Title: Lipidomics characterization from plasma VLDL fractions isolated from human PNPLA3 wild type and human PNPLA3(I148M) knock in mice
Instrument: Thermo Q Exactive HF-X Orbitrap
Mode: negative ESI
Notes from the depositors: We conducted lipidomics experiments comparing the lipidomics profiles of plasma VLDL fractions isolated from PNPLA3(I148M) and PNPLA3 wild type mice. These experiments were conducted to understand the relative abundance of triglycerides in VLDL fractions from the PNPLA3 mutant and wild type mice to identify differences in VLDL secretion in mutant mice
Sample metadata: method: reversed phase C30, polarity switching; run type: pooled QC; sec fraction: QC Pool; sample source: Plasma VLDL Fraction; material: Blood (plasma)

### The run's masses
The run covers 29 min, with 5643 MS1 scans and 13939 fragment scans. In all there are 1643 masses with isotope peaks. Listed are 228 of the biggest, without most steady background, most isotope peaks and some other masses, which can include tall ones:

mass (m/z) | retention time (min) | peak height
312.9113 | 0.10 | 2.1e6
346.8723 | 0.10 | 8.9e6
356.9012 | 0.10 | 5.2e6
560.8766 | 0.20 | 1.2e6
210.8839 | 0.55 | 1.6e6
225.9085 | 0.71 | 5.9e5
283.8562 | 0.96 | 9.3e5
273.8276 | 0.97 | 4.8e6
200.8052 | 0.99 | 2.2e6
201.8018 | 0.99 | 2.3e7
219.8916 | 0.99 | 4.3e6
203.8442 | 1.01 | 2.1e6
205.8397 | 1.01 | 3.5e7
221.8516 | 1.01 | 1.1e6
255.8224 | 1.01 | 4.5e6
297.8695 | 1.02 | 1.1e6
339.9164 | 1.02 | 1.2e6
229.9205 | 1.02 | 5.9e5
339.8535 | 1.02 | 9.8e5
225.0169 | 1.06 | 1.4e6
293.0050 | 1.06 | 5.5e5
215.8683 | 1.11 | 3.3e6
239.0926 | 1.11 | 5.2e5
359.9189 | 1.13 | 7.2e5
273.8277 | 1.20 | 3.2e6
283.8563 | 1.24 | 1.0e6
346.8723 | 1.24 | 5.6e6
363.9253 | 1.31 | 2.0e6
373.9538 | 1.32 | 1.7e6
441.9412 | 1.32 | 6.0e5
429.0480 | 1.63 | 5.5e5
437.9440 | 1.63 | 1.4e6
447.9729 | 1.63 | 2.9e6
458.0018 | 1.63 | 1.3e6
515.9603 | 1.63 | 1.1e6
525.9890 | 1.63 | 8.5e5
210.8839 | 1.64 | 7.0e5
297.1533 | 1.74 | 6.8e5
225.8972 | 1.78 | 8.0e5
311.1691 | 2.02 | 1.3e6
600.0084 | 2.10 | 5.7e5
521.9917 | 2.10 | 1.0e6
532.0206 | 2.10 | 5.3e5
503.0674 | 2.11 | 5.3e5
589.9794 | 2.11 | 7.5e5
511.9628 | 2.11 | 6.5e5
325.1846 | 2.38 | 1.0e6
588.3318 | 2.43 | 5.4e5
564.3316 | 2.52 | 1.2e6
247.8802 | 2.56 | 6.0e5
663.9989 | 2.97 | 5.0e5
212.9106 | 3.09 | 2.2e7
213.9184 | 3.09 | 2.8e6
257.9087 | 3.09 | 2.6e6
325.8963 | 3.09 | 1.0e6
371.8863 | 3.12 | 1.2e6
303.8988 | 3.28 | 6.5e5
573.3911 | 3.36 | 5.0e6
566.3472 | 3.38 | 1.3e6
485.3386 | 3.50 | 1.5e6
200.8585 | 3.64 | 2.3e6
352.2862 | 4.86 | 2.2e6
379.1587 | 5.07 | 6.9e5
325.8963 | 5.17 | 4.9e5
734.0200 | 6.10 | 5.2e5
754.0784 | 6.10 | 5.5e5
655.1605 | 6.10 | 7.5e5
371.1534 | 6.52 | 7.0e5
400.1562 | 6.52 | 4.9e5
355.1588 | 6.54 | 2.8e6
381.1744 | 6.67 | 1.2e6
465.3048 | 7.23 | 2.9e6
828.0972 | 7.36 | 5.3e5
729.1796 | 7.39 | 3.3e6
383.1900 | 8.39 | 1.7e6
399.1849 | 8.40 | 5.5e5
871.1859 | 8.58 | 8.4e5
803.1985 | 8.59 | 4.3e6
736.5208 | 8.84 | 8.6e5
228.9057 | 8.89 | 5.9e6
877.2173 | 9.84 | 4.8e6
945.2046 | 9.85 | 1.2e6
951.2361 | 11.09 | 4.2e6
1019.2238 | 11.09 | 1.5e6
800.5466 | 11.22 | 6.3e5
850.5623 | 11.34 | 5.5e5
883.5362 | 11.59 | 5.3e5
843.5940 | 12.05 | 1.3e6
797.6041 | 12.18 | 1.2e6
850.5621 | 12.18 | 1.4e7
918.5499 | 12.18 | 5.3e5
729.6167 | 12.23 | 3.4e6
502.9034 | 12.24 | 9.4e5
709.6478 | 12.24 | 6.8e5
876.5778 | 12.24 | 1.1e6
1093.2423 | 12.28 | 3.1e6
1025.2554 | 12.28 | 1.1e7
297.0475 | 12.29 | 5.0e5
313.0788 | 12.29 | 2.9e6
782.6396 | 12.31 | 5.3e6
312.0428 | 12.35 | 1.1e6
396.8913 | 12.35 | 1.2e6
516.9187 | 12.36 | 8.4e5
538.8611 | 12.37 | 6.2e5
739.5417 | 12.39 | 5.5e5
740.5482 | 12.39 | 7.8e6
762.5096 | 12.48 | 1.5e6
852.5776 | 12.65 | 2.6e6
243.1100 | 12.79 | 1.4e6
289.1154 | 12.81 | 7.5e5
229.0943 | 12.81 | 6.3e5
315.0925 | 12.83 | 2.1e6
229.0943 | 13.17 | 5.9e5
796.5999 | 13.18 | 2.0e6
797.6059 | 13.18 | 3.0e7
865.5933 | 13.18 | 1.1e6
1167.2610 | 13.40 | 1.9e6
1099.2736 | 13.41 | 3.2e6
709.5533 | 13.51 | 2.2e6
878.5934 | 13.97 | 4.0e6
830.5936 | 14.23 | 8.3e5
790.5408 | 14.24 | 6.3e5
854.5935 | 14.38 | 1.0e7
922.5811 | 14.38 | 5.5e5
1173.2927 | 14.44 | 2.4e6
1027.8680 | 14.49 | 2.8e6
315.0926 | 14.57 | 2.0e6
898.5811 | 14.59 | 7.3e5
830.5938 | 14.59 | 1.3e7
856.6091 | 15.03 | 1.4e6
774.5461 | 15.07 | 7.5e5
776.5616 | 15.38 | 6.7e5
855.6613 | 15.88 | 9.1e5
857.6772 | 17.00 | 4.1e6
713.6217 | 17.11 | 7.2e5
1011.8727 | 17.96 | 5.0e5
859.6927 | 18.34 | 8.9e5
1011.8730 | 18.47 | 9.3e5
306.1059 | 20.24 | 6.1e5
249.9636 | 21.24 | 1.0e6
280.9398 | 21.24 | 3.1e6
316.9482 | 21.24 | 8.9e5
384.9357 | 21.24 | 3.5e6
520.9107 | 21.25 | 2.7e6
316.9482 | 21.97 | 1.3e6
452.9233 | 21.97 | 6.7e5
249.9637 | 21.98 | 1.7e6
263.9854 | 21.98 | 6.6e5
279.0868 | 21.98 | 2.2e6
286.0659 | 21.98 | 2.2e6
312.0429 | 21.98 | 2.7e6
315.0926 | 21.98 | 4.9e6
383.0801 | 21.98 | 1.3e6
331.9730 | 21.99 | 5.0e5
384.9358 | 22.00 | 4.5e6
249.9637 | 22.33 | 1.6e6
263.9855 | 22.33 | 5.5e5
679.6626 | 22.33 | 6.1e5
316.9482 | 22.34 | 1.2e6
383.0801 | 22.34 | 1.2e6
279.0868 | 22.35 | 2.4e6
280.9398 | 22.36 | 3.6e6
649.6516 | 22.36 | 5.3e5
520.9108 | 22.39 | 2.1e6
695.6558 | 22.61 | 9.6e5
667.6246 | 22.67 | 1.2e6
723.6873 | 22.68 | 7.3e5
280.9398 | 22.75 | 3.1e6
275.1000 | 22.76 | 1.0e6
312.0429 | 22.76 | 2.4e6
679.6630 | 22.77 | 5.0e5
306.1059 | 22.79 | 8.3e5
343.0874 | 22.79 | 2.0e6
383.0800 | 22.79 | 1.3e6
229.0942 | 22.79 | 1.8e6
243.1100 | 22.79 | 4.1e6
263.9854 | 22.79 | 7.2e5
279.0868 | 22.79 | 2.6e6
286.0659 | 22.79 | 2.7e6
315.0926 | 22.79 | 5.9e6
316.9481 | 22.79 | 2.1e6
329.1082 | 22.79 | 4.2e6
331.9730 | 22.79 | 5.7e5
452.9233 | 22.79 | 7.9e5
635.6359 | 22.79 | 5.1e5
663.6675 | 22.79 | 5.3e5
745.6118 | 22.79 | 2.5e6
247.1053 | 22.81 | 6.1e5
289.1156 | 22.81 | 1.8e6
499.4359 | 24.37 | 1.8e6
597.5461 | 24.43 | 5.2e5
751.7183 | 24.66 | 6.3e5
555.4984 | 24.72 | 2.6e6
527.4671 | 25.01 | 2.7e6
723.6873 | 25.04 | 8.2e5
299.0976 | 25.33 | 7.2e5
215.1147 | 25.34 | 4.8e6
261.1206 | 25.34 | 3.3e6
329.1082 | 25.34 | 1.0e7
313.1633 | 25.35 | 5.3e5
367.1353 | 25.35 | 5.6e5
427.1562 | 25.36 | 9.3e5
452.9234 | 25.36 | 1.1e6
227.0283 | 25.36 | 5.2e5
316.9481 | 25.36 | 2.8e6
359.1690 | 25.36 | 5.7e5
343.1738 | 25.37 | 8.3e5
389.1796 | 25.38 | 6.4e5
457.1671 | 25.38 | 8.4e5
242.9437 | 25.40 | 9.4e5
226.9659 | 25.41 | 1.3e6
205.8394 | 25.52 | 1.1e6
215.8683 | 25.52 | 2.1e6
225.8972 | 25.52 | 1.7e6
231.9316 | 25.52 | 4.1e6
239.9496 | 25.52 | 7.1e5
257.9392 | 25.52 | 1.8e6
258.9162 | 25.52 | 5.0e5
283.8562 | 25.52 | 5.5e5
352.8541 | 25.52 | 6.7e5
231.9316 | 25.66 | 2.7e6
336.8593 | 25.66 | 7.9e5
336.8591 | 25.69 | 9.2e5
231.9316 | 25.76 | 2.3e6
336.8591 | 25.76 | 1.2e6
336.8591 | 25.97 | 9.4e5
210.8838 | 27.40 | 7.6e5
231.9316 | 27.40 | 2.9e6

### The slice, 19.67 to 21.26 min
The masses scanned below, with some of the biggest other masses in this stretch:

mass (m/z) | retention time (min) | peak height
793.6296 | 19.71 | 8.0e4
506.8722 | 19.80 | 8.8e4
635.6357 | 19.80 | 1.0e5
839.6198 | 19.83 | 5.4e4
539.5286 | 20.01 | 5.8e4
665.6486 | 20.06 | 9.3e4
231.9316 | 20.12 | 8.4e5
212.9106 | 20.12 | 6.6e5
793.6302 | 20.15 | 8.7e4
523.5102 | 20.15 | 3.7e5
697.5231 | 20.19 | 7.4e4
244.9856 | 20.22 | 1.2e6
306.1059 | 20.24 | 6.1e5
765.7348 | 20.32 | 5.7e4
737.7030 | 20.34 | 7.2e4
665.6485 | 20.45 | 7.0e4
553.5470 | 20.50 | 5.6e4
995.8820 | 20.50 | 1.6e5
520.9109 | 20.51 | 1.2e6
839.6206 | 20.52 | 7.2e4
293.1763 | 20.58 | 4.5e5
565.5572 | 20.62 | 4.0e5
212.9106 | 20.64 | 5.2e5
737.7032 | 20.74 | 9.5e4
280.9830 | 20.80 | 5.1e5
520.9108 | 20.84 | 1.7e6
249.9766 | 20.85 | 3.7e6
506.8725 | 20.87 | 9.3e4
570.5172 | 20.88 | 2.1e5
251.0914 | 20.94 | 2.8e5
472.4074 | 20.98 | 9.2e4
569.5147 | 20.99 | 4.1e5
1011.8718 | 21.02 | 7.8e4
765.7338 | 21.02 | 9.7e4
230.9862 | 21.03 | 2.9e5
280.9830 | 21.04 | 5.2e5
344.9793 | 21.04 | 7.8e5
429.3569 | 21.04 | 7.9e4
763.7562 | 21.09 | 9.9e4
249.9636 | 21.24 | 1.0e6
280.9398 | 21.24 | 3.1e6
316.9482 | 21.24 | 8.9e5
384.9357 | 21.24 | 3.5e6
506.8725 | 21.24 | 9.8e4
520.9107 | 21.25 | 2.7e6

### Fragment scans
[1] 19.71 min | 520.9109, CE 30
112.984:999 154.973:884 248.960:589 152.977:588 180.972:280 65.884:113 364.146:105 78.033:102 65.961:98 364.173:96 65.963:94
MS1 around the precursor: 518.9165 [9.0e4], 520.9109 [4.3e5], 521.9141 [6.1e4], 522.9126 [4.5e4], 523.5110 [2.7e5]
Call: Reads as inorganic or metal-containing ion.

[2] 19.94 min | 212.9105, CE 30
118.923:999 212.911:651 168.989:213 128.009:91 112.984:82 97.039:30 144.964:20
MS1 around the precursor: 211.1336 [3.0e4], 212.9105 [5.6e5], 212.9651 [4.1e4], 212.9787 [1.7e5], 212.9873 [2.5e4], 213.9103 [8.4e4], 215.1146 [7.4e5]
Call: Reads as inorganic or metal-containing ion.

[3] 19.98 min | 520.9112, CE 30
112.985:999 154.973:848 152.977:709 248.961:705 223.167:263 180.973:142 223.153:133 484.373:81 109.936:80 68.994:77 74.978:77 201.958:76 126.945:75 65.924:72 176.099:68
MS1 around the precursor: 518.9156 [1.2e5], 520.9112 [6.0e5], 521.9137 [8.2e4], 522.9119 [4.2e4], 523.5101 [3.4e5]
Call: Reads as inorganic or metal-containing ion.

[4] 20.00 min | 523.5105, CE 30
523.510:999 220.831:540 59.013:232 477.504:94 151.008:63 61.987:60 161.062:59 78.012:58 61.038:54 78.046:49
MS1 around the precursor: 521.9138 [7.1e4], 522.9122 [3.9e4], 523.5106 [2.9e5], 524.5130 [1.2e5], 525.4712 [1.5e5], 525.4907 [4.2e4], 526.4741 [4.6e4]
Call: The ion is C34H67O3-. This scan alone may not settle the call.

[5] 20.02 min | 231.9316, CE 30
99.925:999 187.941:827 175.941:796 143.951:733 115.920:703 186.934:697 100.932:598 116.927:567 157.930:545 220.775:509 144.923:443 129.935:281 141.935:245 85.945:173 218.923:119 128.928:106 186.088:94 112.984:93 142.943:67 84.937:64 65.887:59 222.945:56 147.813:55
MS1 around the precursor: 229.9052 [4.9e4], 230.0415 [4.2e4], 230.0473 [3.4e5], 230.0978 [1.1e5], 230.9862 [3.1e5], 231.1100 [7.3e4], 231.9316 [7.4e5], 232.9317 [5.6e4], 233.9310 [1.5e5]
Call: Reads as inorganic or metal-containing ion.

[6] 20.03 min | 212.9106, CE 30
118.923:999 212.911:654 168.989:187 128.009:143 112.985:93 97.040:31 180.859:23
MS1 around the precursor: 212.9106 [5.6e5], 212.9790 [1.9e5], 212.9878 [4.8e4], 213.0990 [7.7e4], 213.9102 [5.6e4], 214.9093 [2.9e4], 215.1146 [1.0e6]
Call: Reads as inorganic or metal-containing ion.

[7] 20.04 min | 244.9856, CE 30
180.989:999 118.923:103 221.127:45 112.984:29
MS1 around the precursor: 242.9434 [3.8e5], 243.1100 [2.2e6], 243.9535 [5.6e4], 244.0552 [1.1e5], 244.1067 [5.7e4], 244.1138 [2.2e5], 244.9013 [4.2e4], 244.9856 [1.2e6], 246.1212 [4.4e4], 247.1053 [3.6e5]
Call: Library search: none. Formula candidates: C10H10ClOS2- 0.33.

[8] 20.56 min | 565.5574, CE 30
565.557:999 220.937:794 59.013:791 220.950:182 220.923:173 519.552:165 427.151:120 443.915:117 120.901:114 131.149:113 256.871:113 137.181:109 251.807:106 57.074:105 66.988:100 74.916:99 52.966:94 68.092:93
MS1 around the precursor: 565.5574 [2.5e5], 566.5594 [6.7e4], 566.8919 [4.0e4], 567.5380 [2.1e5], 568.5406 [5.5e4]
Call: Reads as inorganic or metal-containing ion.

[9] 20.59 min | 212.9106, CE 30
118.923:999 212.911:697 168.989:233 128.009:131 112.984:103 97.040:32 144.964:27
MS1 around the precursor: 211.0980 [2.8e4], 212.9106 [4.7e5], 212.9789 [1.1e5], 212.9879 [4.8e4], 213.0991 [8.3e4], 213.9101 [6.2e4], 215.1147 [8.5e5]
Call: Reads as inorganic or metal-containing ion.

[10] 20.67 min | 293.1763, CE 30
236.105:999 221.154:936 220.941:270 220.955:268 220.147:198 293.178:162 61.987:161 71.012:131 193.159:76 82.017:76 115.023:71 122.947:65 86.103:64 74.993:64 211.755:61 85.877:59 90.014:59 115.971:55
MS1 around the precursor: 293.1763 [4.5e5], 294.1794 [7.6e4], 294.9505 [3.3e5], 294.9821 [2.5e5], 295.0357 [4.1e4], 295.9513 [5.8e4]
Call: Best ion formula, uncertain: C17H25O4-.
Peak assignments: 193.159 C13H21O- | 220.147 C14H20O2-• | 221.154 C14H21O2- | 236.105 C13H16O4-• | 293.178 C17H25O4- precursor

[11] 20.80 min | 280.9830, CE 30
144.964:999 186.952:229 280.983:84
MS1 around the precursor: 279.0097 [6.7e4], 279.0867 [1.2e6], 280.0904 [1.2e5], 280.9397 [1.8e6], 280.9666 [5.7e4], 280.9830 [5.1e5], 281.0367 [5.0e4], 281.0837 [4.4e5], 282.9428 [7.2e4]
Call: Reads as inorganic or metal-containing ion. The spectrum may be mixed.

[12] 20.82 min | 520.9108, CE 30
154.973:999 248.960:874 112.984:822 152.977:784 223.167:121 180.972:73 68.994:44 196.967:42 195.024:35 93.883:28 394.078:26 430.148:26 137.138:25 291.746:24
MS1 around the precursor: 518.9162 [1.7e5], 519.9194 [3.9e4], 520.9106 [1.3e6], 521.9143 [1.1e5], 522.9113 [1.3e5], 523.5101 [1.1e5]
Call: Reads as inorganic or metal-containing ion.

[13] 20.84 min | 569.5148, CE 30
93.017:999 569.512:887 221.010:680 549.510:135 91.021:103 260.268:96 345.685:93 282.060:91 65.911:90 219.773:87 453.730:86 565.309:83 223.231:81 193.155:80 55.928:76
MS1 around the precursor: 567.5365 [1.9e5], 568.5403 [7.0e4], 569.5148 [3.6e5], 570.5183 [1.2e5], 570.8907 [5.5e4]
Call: Best ion formula, uncertain: C35H69O5-. Another ion of the same compound would help confirm this. Much of the strong signal is not assigned to this ion.

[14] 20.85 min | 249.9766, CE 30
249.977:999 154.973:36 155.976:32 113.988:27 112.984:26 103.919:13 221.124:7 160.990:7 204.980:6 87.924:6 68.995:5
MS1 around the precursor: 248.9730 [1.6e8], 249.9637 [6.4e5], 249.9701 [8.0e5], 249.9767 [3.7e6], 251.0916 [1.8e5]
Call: Reads as inorganic or metal-containing ion.

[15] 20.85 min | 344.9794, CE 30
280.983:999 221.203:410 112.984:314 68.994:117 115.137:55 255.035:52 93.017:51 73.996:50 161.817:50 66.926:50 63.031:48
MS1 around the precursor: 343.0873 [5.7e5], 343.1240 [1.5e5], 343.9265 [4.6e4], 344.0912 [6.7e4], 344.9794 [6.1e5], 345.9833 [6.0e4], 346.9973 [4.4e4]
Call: Reads as inorganic or metal-containing ion.

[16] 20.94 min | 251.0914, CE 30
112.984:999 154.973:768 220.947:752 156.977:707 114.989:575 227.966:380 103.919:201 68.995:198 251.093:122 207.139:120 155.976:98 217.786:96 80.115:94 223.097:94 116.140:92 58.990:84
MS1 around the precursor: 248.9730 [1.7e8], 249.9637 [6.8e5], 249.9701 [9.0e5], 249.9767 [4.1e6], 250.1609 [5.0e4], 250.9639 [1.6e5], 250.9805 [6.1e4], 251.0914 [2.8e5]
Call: The ion is C8H16ClN4O3-. Another ion of the same compound would help confirm this. Much of the strong signal is not assigned to this ion.

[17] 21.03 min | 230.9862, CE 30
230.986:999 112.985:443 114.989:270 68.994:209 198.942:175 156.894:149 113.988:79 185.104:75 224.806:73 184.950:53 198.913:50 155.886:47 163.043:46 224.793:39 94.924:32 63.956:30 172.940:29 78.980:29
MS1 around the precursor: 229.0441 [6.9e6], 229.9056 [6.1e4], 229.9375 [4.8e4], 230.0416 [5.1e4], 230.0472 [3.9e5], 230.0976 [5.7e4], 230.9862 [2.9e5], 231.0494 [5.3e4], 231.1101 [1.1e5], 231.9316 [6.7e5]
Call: Reads as inorganic or metal-containing ion.

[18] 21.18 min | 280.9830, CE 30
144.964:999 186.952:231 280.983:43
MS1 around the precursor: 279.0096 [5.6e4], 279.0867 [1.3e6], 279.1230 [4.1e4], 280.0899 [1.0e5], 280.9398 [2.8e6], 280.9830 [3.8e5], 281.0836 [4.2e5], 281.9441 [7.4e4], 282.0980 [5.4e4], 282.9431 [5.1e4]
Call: Reads as inorganic or metal-containing ion. The spectrum may be mixed.

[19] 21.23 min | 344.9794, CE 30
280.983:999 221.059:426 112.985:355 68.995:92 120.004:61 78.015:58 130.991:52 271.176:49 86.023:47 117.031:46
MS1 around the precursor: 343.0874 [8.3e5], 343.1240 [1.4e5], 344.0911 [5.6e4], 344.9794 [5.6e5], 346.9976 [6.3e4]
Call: Reads as inorganic or metal-containing ion.

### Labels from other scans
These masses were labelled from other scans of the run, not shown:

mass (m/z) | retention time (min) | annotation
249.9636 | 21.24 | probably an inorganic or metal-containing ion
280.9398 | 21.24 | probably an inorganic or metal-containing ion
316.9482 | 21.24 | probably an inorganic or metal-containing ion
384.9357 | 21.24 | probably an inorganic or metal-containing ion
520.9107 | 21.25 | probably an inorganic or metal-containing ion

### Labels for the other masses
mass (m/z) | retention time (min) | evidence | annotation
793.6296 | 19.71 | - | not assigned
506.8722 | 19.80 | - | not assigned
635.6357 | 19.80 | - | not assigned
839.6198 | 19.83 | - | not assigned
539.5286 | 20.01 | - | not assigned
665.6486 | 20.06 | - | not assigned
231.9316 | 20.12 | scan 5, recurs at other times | probably an inorganic or metal-containing ion (perhaps background, or a peak's tail)
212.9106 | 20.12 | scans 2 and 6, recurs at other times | probably an inorganic or metal-containing ion (perhaps background, or a peak's tail)
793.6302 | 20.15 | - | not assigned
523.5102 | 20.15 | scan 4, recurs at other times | probably C34H67O3- (perhaps background, or a peak's tail)
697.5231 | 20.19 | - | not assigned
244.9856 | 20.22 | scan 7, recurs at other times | not assigned (perhaps background, or a peak's tail)
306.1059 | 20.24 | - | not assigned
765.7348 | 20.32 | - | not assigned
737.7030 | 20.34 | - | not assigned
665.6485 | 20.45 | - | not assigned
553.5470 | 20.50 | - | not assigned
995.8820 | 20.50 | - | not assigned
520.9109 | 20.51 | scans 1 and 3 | probably an inorganic or metal-containing ion
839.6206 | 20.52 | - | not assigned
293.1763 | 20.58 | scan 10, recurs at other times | tentatively C17H25O4- (perhaps background, or a peak's tail)
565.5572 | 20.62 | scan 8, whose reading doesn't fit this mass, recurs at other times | not assigned (perhaps background, or a peak's tail)
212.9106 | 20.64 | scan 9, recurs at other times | probably an inorganic or metal-containing ion (perhaps background, or a peak's tail)
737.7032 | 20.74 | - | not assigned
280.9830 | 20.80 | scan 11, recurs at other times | probably an inorganic or metal-containing ion (perhaps background, or a peak's tail)
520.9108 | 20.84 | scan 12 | probably an inorganic or metal-containing ion
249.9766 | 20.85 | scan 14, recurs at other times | probably an inorganic or metal-containing ion (perhaps background, or a peak's tail)
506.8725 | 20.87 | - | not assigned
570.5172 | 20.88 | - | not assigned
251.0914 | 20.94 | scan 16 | probably C8H16ClN4O3- (the spectrum may be mixed)
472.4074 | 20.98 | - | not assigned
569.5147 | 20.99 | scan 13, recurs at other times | tentatively C35H69O5- (the spectrum may be mixed) (perhaps background, or a peak's tail)
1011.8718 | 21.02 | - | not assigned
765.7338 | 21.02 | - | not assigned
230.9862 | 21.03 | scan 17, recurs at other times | probably an inorganic or metal-containing ion (perhaps background, or a peak's tail)
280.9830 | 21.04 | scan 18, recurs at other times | probably an inorganic or metal-containing ion (perhaps background, or a peak's tail)
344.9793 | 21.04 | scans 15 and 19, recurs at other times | probably an inorganic or metal-containing ion (perhaps background, or a peak's tail)
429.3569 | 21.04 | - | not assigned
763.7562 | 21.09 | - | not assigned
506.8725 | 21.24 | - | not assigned